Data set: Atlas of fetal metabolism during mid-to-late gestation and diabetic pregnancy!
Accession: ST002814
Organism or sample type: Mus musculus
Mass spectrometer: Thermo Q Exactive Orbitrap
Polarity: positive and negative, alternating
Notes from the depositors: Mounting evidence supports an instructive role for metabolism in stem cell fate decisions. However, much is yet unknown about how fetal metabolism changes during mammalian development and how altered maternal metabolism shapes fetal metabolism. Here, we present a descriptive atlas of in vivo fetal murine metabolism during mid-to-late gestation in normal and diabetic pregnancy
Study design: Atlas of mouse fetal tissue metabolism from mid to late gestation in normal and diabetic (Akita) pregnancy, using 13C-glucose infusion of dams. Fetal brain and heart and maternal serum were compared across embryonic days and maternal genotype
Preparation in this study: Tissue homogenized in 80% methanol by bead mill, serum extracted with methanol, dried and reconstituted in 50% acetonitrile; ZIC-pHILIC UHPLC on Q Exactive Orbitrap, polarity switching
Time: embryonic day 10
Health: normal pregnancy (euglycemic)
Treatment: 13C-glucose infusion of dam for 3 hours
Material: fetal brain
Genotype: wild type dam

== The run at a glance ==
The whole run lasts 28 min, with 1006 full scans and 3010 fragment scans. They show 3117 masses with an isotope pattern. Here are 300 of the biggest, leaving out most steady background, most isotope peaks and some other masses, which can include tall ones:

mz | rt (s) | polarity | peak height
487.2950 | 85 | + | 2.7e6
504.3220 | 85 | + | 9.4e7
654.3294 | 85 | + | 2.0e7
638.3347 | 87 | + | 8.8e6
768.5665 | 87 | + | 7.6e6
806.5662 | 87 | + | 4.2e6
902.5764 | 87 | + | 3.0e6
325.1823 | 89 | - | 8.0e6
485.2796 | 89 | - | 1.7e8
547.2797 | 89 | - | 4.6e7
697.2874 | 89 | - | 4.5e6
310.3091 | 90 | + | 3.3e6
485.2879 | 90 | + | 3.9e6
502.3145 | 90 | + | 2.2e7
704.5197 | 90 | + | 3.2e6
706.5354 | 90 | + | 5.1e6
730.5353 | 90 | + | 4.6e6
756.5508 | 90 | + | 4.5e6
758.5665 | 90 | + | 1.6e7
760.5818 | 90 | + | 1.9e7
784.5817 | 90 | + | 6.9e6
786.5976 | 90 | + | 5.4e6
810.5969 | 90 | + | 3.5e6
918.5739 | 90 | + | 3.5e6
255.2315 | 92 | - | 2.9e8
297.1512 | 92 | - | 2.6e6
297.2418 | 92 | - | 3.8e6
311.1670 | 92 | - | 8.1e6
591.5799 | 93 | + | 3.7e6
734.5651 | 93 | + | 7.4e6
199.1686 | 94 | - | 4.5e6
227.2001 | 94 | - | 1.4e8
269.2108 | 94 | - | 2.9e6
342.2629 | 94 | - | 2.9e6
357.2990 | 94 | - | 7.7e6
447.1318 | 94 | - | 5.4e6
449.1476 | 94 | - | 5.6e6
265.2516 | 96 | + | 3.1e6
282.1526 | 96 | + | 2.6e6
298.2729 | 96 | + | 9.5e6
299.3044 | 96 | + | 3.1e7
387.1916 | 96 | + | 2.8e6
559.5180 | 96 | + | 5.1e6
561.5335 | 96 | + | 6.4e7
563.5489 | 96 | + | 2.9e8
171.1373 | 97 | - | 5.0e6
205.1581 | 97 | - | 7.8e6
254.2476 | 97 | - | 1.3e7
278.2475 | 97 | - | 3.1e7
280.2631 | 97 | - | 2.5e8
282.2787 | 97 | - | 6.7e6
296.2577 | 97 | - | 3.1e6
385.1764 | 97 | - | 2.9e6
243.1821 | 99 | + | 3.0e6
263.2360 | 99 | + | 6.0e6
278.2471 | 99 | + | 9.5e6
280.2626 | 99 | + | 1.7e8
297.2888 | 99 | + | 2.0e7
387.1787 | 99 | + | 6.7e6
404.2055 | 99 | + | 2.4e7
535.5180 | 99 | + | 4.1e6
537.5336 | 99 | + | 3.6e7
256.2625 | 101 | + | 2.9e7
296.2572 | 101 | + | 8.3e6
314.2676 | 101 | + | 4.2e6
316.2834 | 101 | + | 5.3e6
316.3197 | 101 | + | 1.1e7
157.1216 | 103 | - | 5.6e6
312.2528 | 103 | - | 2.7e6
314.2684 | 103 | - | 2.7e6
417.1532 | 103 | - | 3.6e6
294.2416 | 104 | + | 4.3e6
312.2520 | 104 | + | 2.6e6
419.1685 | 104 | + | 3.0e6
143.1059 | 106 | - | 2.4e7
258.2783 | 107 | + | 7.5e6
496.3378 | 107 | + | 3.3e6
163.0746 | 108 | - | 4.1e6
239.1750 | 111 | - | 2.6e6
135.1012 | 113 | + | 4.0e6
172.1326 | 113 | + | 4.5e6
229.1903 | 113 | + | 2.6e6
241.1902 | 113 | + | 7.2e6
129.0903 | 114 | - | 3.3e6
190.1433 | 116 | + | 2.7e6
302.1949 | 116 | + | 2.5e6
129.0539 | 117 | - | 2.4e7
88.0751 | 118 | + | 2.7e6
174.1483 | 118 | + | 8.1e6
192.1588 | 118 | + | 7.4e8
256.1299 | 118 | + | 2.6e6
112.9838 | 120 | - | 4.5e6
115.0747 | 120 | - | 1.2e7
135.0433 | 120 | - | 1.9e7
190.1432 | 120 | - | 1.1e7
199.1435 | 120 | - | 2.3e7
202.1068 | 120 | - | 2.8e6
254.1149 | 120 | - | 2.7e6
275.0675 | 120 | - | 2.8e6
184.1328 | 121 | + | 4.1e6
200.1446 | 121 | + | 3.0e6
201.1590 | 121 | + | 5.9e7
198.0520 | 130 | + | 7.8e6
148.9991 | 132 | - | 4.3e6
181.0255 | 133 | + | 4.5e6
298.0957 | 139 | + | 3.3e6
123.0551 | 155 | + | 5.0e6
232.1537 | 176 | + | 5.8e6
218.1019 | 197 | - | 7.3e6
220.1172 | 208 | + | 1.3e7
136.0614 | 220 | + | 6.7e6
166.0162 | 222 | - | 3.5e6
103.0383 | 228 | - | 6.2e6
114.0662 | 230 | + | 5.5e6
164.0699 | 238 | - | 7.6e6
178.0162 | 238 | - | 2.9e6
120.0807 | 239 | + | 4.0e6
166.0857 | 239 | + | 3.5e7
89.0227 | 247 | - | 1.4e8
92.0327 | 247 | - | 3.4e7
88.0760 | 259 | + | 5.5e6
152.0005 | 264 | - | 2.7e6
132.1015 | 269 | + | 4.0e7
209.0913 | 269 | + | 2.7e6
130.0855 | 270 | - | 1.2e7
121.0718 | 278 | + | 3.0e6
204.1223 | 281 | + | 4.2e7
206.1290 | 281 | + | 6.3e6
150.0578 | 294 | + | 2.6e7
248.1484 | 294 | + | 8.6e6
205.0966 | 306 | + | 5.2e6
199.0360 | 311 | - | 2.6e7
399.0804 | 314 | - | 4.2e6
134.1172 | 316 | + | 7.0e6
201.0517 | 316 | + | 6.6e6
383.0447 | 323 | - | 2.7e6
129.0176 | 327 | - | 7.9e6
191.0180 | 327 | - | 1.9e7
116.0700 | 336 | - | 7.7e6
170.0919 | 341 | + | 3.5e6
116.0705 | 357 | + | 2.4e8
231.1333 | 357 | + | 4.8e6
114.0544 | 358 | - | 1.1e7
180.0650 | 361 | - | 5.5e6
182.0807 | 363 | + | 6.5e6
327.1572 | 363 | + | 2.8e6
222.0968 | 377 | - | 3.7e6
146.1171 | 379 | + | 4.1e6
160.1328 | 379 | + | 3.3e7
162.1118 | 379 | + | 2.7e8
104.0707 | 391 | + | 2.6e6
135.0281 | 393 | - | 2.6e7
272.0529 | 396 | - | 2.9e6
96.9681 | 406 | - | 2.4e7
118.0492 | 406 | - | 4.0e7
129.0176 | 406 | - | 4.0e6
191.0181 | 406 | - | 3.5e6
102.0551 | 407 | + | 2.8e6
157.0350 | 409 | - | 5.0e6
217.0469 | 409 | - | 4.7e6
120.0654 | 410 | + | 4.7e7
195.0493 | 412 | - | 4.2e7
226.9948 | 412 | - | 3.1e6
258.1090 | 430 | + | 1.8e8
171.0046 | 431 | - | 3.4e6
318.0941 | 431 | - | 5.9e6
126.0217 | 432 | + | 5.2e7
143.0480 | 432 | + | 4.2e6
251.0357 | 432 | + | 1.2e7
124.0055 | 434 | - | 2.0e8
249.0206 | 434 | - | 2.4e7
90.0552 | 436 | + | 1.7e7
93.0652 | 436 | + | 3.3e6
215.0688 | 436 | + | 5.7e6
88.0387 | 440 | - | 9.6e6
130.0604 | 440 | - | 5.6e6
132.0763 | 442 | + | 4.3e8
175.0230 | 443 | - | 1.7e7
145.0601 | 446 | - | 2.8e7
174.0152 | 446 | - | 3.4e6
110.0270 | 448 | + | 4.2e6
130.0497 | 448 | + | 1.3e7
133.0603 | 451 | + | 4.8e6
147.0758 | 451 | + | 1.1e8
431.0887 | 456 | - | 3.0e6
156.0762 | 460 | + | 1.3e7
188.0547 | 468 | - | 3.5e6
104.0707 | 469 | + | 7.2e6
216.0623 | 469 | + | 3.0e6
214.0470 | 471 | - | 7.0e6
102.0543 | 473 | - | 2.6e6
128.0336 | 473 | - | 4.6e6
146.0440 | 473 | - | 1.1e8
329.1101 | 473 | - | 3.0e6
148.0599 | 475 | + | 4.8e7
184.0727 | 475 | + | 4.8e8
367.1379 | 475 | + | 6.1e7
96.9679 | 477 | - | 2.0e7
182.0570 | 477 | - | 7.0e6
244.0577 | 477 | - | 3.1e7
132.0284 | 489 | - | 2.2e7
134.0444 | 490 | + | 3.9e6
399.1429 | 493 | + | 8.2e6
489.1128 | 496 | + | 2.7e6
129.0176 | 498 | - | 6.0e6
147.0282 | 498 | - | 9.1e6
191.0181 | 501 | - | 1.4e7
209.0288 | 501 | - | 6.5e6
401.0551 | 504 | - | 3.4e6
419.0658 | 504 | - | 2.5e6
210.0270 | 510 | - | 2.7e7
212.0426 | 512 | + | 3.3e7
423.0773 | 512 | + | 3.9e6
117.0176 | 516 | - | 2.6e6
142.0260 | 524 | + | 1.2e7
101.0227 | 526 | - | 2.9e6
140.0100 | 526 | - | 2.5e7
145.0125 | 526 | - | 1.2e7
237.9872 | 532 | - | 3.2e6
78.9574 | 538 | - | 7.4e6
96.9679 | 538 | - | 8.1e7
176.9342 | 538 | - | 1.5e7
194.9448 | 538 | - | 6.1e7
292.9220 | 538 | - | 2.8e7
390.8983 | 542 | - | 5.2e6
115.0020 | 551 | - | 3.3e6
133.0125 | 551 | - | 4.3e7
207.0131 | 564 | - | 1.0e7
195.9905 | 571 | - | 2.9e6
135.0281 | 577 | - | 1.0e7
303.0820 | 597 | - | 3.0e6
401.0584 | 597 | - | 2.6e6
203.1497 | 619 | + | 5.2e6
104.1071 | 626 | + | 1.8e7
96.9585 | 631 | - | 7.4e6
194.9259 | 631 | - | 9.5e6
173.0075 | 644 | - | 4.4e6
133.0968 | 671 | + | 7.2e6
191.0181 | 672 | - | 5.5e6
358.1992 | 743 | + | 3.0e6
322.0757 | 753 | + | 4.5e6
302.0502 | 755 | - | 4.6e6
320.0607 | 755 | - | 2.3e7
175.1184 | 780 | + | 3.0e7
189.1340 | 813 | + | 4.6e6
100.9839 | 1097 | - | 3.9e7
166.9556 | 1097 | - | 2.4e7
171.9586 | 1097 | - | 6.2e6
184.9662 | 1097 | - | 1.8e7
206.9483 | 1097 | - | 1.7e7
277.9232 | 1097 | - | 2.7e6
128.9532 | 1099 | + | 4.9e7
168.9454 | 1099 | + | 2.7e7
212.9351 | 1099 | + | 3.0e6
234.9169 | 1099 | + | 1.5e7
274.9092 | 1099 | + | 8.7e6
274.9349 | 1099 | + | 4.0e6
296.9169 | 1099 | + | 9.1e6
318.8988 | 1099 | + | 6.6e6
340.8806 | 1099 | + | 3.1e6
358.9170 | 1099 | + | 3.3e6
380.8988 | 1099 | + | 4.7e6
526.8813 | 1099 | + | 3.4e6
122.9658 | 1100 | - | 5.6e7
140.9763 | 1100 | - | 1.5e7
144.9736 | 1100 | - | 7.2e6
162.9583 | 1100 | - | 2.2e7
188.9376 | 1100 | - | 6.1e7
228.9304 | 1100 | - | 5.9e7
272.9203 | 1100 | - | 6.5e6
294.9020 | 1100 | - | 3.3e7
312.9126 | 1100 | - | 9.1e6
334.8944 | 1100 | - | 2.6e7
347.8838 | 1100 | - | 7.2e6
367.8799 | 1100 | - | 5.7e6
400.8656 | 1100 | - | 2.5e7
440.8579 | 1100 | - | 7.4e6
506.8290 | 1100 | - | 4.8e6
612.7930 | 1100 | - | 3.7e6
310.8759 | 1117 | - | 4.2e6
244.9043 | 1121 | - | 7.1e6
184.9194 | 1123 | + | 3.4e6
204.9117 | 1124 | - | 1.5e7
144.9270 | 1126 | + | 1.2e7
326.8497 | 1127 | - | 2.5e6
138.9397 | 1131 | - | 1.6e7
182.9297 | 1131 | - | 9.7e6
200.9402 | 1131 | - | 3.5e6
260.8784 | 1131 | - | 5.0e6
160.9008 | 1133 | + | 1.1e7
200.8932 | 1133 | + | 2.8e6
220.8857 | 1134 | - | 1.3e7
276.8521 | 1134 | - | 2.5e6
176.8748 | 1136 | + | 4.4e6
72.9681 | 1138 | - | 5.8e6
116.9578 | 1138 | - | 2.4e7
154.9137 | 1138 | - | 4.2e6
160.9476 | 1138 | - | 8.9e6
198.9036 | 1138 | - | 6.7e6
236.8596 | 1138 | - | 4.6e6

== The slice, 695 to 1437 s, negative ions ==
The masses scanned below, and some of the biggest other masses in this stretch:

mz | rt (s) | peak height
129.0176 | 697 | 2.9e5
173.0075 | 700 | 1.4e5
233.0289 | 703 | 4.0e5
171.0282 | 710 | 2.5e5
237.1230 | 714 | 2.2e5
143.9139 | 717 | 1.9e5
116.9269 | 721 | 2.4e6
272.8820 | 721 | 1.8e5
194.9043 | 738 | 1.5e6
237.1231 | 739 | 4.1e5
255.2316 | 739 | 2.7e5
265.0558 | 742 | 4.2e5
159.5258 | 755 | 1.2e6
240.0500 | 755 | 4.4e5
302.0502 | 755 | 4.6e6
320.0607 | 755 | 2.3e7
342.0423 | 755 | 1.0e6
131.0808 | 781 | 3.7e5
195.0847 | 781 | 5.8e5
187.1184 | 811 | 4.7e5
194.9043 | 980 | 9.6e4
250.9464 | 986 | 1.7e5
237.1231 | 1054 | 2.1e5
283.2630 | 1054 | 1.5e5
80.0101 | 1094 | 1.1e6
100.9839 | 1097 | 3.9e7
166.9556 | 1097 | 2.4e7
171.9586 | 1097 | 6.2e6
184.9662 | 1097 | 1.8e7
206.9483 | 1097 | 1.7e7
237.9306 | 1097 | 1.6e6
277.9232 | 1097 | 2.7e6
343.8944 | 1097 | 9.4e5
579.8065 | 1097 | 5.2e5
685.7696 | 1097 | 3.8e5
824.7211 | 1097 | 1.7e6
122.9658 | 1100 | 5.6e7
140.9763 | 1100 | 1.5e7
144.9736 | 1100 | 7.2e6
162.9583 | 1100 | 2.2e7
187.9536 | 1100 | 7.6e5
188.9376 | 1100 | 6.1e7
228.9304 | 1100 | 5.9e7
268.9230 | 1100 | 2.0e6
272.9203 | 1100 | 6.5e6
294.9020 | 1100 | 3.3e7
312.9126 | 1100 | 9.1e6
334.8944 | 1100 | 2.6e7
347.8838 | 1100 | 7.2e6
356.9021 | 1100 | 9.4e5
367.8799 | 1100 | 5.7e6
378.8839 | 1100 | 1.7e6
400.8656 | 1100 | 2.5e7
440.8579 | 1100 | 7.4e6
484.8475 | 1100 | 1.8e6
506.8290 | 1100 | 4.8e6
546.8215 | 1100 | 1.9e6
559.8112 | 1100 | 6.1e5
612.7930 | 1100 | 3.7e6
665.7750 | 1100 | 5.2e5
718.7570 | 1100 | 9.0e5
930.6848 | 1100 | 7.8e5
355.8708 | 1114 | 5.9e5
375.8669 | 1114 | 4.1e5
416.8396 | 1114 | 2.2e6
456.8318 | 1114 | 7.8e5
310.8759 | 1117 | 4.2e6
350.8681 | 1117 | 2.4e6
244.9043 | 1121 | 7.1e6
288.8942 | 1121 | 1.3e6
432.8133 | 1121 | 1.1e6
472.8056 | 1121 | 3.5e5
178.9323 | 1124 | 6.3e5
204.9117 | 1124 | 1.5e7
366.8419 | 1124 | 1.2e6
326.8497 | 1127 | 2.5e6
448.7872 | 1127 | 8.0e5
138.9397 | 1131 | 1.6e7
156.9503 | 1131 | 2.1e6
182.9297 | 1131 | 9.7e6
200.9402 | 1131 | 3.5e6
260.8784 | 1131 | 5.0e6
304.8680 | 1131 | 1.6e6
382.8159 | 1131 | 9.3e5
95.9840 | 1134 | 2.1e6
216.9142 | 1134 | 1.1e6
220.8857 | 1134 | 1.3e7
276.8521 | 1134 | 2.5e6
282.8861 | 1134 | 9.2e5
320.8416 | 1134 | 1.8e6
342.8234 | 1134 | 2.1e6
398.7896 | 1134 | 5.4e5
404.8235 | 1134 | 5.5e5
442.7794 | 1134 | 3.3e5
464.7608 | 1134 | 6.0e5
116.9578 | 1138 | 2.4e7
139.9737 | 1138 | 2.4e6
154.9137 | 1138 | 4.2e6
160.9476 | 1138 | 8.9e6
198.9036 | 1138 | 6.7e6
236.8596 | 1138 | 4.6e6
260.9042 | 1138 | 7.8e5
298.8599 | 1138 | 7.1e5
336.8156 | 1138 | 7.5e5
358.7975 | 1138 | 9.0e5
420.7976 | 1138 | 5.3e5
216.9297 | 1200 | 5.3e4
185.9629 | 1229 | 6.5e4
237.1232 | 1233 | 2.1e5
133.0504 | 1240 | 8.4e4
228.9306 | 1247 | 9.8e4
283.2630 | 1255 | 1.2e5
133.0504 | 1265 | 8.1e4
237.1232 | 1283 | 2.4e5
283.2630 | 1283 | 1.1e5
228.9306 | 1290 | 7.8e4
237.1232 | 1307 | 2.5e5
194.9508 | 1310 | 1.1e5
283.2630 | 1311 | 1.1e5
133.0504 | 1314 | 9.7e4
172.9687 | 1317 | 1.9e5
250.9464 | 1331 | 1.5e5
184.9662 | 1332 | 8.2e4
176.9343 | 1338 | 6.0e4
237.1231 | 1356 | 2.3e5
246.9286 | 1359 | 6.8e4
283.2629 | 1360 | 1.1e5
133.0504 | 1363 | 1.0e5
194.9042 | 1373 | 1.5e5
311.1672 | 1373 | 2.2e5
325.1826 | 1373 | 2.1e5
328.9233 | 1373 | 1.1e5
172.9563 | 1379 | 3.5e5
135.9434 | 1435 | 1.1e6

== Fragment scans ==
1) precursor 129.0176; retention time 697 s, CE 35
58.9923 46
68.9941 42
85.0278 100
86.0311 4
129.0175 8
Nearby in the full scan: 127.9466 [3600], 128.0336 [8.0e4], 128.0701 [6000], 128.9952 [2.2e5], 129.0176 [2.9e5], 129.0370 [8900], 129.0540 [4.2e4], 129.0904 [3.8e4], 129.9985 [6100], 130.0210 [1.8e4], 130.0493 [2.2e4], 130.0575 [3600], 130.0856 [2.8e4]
Best ion formula, uncertain: C5H5O4-. The spectrum may be mixed.

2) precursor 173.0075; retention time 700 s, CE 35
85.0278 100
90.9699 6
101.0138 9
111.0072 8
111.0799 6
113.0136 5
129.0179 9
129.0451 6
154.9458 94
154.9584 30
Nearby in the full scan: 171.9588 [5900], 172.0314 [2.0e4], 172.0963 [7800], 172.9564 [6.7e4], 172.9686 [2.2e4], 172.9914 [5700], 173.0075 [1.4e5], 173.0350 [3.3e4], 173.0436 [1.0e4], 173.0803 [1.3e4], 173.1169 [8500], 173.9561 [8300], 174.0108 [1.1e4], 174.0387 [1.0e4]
Likely formula C6H6O6 ([M-H]-, ion C6H5O6-). Much of the strong signal is not assigned to this ion. The spectrum may be mixed.

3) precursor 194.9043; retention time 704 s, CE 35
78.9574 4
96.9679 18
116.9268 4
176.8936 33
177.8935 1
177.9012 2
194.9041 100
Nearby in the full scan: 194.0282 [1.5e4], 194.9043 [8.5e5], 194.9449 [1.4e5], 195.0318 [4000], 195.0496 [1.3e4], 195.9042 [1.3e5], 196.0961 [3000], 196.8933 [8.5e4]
Reads as inorganic or metal-containing ion. Confidence 0.80.

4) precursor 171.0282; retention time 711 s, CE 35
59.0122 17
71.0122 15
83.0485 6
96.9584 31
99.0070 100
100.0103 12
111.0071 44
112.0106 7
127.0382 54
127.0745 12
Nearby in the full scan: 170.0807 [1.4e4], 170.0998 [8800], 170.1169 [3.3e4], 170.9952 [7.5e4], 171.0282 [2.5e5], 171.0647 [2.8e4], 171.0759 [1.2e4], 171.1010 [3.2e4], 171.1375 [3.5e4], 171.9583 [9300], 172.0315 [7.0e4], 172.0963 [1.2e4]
Mass differences fit CO2 to 127.0382, C2H4O2 to 111.0071. No confident formula. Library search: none.

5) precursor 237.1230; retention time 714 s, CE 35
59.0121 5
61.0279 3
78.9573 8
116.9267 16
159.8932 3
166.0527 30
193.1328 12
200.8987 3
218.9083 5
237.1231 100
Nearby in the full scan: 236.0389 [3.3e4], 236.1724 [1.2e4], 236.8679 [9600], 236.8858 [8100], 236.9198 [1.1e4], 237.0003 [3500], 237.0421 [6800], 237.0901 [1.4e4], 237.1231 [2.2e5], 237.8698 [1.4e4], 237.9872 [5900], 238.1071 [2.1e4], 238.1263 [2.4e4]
Best ion formula, uncertain: C12H17N2O3-. This scan alone may not settle the call.

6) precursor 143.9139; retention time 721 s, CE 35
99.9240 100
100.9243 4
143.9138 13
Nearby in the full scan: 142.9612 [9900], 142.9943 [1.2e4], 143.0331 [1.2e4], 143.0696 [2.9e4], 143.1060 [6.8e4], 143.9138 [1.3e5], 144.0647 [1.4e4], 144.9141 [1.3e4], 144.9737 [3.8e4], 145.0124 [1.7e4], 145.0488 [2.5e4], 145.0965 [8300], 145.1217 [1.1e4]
Reads as inorganic or metal-containing ion. Confidence 0.80.

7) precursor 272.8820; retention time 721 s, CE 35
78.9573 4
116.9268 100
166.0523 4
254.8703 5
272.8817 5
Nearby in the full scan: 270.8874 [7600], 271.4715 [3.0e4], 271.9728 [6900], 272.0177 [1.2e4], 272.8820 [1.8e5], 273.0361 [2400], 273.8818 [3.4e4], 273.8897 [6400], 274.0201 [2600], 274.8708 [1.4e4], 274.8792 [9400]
Reads as inorganic or metal-containing ion. Confidence 0.80.

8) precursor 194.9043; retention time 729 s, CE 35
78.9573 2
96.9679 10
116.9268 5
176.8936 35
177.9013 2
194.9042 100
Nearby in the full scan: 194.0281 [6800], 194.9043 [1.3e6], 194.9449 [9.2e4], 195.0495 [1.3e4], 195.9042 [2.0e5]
Reads as inorganic or metal-containing ion. Confidence 0.80.

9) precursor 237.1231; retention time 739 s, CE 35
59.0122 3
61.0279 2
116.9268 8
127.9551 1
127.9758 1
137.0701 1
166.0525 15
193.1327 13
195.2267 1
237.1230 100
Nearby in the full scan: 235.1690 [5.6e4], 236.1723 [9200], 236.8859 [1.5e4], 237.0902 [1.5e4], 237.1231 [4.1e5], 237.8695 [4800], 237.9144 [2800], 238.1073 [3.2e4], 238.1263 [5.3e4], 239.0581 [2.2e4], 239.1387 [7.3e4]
Best ion formula, uncertain: C12H17N2O3-. This scan alone may not settle the call.

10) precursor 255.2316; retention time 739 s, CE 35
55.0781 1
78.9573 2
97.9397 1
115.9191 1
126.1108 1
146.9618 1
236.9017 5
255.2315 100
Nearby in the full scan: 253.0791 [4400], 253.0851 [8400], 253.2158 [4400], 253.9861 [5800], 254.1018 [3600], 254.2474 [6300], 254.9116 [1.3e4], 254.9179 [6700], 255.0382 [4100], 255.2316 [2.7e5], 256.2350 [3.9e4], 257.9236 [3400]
Best ion formula, uncertain: C16H31O2-.

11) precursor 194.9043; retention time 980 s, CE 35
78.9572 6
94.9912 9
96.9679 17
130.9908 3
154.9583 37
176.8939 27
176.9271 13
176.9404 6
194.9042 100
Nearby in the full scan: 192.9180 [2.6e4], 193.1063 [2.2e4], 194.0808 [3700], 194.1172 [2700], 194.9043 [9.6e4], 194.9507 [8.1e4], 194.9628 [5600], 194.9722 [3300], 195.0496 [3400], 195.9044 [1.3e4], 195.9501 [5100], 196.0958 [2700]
Reads as inorganic or metal-containing ion. Confidence 0.80. The spectrum may be mixed.

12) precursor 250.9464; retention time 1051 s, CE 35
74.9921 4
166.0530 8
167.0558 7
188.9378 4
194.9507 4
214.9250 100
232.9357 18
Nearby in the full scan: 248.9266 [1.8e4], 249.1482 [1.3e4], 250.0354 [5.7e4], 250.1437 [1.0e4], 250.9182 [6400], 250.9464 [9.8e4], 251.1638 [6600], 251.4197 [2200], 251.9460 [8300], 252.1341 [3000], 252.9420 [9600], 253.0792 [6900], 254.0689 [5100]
Reads as inorganic or metal-containing ion. Confidence 0.80.

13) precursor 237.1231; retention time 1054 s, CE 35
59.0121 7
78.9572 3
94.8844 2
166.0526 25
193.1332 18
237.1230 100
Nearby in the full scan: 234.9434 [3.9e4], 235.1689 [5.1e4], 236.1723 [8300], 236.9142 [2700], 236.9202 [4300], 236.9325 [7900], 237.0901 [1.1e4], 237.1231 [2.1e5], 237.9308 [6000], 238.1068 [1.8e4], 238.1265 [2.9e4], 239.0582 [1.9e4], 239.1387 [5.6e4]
Best ion formula, uncertain: C12H17N2O3-. This scan alone may not settle the call.

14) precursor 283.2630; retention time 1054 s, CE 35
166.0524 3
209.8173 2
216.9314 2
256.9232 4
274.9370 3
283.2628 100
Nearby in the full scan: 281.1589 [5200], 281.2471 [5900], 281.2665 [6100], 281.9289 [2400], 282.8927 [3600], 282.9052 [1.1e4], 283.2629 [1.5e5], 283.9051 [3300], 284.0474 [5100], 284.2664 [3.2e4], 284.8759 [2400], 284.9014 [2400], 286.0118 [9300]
Best ion formula, uncertain: C18H35O2-.

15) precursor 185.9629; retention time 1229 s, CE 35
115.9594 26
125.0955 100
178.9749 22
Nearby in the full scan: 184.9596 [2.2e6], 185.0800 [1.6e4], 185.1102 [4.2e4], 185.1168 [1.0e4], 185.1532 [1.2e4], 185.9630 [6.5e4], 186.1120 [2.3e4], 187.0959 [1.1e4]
Reads as inorganic or metal-containing ion. This scan alone may not settle the call. Confidence 0.78.

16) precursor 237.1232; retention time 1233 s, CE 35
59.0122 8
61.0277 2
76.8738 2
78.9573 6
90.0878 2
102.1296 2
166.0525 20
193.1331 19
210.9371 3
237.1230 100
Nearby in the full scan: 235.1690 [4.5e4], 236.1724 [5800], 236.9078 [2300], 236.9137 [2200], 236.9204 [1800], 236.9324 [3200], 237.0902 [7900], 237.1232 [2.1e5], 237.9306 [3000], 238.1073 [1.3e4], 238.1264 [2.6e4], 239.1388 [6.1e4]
Best ion formula, uncertain: C12H17N2O3-. This scan alone may not settle the call.

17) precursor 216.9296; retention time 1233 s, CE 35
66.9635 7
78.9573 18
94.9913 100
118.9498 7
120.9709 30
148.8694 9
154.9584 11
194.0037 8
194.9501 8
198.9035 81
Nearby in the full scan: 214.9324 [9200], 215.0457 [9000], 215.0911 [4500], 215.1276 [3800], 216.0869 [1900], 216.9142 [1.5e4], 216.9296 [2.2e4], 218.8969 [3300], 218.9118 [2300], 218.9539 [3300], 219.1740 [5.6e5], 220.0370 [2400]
Reads as inorganic or metal-containing ion. Confidence 0.65.

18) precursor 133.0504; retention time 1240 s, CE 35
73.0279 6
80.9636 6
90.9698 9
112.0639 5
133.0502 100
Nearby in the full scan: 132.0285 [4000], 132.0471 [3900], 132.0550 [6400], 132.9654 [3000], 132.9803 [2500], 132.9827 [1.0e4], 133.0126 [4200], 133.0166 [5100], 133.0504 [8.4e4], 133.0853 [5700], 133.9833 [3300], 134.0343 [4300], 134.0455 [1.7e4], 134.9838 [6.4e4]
Best ion formula, uncertain: C5H9O4-.

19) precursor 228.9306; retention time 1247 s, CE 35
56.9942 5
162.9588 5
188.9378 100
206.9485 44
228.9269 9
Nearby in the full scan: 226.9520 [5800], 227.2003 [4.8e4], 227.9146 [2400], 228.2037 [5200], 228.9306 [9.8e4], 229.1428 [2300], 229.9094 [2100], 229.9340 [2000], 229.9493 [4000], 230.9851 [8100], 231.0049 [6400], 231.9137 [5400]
Reads as inorganic or metal-containing ion. Confidence 0.80.

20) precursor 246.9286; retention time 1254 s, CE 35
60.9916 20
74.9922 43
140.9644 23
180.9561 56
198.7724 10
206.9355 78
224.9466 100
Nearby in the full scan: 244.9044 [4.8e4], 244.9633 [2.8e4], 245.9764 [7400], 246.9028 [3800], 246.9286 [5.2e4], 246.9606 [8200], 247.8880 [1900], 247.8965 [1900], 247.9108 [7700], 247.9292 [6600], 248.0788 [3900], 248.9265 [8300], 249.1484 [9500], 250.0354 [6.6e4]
Reads as inorganic or metal-containing ion. Confidence 0.80.

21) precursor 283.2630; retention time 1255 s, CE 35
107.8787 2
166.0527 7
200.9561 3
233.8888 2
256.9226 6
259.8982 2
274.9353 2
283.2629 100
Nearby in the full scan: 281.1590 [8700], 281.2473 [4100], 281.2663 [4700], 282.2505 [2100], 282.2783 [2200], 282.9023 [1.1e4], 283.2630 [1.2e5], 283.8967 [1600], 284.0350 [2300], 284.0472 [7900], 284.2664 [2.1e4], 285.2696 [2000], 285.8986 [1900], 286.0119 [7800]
Best ion formula, uncertain: C18H35O2-.

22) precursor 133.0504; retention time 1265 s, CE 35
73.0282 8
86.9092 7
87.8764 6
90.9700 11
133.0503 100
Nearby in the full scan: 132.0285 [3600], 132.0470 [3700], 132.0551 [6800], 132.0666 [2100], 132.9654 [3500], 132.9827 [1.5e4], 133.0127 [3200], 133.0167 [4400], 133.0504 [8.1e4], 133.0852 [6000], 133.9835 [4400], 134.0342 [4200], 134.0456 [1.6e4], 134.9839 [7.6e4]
Best ion formula, uncertain: C5H9O4-.

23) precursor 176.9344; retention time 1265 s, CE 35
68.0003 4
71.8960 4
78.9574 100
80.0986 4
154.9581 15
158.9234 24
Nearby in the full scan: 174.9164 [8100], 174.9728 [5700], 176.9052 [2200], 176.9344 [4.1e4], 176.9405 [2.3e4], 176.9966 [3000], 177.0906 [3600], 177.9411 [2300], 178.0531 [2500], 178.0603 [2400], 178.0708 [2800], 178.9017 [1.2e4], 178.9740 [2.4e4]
Reads as inorganic or metal-containing ion. Confidence 0.80.

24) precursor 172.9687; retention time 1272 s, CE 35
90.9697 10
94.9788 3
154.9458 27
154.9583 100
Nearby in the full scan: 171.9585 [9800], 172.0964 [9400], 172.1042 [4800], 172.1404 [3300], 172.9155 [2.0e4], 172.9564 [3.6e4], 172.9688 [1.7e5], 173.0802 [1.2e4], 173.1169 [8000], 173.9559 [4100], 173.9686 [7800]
Reads as inorganic or metal-containing ion. Confidence 0.80.

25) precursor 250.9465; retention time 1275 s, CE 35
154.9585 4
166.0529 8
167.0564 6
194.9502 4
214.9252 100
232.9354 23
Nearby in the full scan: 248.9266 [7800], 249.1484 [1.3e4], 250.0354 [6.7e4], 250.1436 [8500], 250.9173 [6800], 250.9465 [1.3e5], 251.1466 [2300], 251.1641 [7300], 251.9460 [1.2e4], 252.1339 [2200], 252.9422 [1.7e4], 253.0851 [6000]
Reads as inorganic or metal-containing ion. Confidence 0.80.

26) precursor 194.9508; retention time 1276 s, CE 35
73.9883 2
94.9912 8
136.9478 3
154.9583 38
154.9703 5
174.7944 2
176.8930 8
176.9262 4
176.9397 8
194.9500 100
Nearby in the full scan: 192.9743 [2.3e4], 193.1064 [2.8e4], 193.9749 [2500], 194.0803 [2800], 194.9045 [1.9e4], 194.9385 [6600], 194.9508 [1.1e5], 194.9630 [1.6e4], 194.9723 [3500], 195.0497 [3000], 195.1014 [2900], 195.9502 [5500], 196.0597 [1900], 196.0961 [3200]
Reads as inorganic or metal-containing ion. Confidence 0.80.

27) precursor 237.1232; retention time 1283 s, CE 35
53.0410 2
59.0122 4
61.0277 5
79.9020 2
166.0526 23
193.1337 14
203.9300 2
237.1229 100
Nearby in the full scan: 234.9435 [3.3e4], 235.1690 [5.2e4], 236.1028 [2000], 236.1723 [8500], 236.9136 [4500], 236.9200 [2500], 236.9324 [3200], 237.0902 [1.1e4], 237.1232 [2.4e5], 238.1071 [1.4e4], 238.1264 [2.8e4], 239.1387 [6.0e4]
Best ion formula, uncertain: C12H17N2O3-. This scan alone may not settle the call.

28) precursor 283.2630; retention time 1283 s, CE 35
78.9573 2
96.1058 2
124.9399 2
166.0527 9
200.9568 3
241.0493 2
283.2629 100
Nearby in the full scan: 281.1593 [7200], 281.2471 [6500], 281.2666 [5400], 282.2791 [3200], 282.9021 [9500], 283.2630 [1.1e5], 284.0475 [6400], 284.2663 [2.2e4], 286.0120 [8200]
Best ion formula, uncertain: C18H35O2-.

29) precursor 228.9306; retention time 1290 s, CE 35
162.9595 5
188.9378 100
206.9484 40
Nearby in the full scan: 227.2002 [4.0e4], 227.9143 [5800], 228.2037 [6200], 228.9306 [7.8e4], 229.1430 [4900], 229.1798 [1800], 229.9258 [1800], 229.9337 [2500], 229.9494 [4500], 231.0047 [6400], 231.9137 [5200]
Reads as inorganic or metal-containing ion. Confidence 0.80.

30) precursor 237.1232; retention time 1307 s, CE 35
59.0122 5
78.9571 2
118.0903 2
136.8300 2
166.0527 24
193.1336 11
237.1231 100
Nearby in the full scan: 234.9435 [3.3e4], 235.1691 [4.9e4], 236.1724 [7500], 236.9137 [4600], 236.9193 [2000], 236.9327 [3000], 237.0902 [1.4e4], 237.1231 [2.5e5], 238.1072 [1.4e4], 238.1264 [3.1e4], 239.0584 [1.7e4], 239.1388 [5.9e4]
Best ion formula, uncertain: C12H17N2O3-. This scan alone may not settle the call.

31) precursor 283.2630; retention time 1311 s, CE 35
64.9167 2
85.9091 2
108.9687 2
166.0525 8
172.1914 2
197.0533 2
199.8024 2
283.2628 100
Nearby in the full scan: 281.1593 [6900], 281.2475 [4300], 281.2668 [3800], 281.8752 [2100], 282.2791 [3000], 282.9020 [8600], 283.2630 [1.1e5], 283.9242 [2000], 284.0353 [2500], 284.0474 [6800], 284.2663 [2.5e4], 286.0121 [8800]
Best ion formula, uncertain: C18H35O2-.

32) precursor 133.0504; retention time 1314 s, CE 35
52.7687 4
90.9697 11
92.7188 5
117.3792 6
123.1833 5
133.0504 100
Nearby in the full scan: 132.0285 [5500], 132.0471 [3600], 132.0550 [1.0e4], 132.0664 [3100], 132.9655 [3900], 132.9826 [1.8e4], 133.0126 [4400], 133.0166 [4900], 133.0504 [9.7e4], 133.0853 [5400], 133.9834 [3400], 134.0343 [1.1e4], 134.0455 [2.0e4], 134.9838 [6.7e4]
Best ion formula, uncertain: C5H9O4-. This scan alone may not settle the call.

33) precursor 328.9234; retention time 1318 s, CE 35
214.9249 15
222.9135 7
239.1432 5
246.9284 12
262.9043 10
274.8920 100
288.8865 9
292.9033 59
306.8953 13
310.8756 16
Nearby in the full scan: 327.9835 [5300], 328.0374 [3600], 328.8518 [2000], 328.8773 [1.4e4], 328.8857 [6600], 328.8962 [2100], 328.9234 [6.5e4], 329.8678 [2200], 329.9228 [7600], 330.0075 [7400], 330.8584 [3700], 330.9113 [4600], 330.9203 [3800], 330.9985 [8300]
Reads as inorganic or metal-containing ion. Confidence 0.80.

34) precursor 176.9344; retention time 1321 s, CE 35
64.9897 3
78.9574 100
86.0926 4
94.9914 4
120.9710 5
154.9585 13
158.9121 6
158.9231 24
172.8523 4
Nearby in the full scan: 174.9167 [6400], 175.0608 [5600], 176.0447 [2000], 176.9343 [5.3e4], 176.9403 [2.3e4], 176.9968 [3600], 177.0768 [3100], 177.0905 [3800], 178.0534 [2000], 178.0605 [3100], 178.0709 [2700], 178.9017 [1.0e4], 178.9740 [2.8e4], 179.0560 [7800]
Reads as inorganic or metal-containing ion. This scan alone may not settle the call. Confidence 0.78.

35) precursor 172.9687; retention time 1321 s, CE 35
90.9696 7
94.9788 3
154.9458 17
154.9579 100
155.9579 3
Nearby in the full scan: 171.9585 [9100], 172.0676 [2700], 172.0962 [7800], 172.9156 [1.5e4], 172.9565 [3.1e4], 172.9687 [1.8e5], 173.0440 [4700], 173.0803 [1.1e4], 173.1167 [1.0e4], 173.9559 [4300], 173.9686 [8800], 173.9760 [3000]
Reads as inorganic or metal-containing ion. Confidence 0.80.

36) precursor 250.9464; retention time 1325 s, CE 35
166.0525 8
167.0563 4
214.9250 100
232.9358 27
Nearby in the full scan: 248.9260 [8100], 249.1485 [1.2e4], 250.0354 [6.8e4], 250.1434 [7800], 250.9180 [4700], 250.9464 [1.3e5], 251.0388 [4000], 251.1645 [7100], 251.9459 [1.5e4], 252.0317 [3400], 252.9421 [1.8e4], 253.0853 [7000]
Reads as inorganic or metal-containing ion. Confidence 0.80.

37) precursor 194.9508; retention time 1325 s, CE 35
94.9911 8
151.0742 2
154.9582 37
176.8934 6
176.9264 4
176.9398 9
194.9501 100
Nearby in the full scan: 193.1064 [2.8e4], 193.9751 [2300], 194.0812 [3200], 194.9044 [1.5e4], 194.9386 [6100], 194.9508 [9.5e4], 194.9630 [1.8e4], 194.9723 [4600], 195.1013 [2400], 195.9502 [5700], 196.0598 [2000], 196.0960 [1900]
Reads as inorganic or metal-containing ion. Confidence 0.80.

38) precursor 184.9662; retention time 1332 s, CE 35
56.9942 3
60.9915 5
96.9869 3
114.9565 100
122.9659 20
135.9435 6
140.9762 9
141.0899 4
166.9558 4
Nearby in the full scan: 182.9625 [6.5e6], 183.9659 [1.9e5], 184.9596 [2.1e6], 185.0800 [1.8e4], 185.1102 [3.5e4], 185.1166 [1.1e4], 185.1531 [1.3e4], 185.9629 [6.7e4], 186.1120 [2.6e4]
Reads as inorganic or metal-containing ion. Confidence 0.80. The spectrum may be mixed.

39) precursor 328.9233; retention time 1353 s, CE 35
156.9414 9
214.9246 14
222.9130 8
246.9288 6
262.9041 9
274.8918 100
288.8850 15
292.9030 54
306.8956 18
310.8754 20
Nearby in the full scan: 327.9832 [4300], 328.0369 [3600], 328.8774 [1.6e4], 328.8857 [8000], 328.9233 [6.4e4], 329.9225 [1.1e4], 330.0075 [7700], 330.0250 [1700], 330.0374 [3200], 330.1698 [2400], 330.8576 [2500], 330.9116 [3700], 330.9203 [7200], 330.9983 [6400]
Reads as inorganic or metal-containing ion. Confidence 0.80.

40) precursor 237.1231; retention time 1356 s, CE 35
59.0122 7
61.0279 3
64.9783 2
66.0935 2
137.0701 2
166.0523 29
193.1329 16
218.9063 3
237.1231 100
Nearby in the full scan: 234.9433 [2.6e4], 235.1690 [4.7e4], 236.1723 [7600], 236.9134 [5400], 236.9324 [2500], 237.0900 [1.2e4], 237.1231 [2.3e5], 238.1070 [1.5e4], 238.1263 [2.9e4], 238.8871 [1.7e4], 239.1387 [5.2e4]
Best ion formula, uncertain: C12H17N2O3-. This scan alone may not settle the call.

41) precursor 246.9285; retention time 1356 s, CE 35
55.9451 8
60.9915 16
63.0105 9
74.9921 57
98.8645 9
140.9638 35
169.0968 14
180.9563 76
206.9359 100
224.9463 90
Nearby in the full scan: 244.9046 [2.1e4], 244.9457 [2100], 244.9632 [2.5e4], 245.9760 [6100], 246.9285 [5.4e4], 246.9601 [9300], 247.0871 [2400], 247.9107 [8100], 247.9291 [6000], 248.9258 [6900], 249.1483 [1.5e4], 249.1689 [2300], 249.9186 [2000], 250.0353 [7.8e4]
Reads as inorganic or metal-containing ion. Confidence 0.80.

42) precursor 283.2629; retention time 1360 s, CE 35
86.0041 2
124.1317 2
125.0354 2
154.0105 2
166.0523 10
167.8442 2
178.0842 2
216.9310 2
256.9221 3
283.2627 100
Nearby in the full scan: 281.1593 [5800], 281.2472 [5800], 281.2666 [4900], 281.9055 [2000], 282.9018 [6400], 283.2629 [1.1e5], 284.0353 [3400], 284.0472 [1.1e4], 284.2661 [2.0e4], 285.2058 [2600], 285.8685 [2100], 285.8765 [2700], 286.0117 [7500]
Best ion formula, uncertain: C18H35O2-.

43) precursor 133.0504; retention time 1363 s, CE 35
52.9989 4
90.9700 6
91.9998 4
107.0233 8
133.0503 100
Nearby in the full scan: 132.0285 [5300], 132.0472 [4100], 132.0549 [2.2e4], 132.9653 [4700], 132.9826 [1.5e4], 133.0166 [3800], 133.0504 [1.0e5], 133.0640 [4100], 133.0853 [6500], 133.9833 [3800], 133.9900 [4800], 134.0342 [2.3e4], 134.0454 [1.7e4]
Best ion formula, uncertain: C5H9O4-.

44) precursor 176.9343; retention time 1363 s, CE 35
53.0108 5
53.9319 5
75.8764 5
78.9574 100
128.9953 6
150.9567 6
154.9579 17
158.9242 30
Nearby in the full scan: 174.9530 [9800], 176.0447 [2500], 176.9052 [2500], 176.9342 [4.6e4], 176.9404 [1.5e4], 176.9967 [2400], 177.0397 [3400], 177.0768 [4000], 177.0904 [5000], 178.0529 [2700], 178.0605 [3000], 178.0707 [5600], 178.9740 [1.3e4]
Reads as inorganic or metal-containing ion. Confidence 0.80.

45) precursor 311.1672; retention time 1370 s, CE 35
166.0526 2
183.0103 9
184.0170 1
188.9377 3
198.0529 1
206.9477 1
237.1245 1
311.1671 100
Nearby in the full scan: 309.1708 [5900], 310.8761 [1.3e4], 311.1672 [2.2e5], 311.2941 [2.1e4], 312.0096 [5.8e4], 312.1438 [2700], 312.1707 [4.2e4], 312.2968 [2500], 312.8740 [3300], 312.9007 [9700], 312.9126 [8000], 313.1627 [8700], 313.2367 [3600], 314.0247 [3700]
Likely formula C17H28O3S ([M-H]-, ion C17H27O3S-).

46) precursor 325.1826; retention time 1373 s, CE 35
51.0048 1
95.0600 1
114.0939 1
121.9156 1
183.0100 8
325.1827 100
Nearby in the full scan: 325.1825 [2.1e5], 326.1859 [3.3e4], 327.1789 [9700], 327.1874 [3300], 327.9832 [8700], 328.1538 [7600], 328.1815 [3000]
Best ion formula, uncertain: C18H29O3S-.

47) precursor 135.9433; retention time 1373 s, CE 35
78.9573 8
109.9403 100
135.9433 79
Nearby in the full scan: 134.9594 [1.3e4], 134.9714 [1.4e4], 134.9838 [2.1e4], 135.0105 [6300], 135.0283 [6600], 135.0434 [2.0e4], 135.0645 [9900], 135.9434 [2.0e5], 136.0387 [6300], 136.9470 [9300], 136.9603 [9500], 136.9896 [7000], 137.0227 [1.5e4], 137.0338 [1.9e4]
Reads as inorganic or metal-containing ion. This scan alone may not settle the call. Confidence 0.76.

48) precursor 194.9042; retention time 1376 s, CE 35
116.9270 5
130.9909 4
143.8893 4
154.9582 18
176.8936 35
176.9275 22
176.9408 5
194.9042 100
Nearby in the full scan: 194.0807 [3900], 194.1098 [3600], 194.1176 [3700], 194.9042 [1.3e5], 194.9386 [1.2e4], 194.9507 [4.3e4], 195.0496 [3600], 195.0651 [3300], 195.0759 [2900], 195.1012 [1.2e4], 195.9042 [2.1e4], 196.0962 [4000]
Reads as inorganic or metal-containing ion. Confidence 0.80.

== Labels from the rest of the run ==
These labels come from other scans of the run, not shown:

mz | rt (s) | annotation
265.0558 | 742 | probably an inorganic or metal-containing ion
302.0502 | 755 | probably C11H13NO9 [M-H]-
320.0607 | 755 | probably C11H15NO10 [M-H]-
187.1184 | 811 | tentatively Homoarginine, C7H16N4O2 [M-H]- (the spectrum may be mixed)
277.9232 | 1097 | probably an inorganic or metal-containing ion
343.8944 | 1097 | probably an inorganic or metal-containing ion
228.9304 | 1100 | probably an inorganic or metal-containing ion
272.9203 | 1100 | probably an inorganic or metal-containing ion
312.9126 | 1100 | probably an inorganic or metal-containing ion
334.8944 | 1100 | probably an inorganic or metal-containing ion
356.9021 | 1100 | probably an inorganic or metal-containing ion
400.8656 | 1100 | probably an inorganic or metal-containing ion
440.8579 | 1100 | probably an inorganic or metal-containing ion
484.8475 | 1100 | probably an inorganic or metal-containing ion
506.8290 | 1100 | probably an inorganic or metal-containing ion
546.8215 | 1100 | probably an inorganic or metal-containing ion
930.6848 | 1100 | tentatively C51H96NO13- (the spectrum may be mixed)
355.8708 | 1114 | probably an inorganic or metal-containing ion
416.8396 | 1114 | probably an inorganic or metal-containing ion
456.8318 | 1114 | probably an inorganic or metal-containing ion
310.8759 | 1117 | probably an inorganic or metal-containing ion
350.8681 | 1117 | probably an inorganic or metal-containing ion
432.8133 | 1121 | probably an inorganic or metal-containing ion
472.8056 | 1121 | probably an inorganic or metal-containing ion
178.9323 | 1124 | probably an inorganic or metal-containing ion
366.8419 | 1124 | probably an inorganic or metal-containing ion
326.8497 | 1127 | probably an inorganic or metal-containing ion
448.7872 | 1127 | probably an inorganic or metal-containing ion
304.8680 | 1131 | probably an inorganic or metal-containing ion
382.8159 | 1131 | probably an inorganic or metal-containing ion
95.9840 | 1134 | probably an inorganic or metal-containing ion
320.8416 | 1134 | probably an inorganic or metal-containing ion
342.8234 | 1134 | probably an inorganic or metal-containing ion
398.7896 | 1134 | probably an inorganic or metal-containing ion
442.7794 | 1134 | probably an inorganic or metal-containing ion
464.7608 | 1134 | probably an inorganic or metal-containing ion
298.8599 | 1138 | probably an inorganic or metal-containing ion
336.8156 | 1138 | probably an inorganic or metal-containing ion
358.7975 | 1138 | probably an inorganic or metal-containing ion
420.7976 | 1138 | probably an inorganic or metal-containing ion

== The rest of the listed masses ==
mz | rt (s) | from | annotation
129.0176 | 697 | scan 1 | tentatively C5H5O4- (the spectrum may be mixed)
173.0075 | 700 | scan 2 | probably C6H6O6 [M-H]- (the spectrum may be mixed)
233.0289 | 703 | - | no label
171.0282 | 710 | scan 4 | no label
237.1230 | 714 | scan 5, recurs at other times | tentatively C12H17N2O3- (perhaps background, or a peak's tail)
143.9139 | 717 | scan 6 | probably an inorganic or metal-containing ion
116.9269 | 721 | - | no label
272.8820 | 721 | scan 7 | probably an inorganic or metal-containing ion
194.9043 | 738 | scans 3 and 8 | probably an inorganic or metal-containing ion
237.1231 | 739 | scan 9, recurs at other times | tentatively C12H17N2O3- (perhaps background, or a peak's tail)
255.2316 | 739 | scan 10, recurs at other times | tentatively C16H31O2- (perhaps background, or a peak's tail)
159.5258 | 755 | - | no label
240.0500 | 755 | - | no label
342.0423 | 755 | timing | probably [M+Na-2H]- of the molecule that gives 320.0607 (C11H15NO10)
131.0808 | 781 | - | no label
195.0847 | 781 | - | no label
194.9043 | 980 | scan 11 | probably an inorganic or metal-containing ion
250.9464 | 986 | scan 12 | probably an inorganic or metal-containing ion
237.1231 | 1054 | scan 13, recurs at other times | tentatively C12H17N2O3- (perhaps background, or a peak's tail)
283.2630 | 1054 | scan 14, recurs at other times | tentatively C18H35O2- (perhaps background, or a peak's tail)
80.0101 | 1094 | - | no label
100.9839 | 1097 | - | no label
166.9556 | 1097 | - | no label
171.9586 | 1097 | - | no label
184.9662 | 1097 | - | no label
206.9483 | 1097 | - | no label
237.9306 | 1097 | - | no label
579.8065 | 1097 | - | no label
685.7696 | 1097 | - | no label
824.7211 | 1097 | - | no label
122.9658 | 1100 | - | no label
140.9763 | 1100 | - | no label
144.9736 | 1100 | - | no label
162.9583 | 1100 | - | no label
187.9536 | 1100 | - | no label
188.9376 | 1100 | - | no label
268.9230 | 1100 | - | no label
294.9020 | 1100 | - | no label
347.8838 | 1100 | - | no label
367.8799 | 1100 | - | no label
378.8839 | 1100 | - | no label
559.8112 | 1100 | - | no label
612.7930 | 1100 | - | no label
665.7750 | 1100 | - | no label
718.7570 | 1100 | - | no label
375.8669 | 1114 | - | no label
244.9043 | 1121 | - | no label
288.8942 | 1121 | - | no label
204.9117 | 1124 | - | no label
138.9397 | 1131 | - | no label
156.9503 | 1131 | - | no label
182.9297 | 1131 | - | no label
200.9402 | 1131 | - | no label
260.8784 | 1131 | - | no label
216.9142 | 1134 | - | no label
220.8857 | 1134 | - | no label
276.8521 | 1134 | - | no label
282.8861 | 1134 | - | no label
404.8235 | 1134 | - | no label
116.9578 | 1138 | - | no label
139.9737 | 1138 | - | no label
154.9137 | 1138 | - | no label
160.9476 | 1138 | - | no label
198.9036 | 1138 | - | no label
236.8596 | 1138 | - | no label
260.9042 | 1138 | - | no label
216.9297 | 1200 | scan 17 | probably an inorganic or metal-containing ion
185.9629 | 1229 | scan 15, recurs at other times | probably an inorganic or metal-containing ion (perhaps background, or a peak's tail)
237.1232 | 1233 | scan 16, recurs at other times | tentatively C12H17N2O3- (perhaps background, or a peak's tail)
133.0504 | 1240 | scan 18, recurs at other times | tentatively C5H9O4- (perhaps background, or a peak's tail)
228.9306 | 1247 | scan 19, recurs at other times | probably an inorganic or metal-containing ion (perhaps background, or a peak's tail)
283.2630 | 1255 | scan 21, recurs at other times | tentatively C18H35O2- (perhaps background, or a peak's tail)
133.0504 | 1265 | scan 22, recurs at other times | tentatively C5H9O4- (perhaps background, or a peak's tail)
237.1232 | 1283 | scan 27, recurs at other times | tentatively C12H17N2O3- (perhaps background, or a peak's tail)
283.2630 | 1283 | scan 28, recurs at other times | tentatively C18H35O2- (perhaps background, or a peak's tail)
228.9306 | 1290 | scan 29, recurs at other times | probably an inorganic or metal-containing ion (perhaps background, or a peak's tail)
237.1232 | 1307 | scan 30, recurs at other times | tentatively C12H17N2O3- (perhaps background, or a peak's tail)
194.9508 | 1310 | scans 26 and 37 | probably an inorganic or metal-containing ion
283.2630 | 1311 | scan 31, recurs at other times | tentatively C18H35O2- (perhaps background, or a peak's tail)
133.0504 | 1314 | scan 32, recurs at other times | tentatively C5H9O4- (perhaps background, or a peak's tail)
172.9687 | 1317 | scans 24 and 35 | probably an inorganic or metal-containing ion
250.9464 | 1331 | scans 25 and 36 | probably an inorganic or metal-containing ion
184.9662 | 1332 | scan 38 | probably an inorganic or metal-containing ion
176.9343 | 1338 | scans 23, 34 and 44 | probably an inorganic or metal-containing ion
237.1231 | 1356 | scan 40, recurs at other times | tentatively C12H17N2O3- (perhaps background, or a peak's tail)
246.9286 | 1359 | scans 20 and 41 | probably an inorganic or metal-containing ion
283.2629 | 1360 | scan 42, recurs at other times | tentatively C18H35O2- (perhaps background, or a peak's tail)
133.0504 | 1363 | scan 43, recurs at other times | tentatively C5H9O4- (perhaps background, or a peak's tail)
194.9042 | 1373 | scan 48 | probably an inorganic or metal-containing ion
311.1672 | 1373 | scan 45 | probably C17H28O3S [M-H]-
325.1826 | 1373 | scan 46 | tentatively C18H29O3S-
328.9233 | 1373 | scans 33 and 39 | probably an inorganic or metal-containing ion
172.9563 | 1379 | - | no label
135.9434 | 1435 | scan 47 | probably an inorganic or metal-containing ion

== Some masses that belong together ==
- At 755 s, 2 masses probably come from one molecule, C11H15NO10: 320.0607 [M-H]- and 342.0423 [M+Na-2H]-.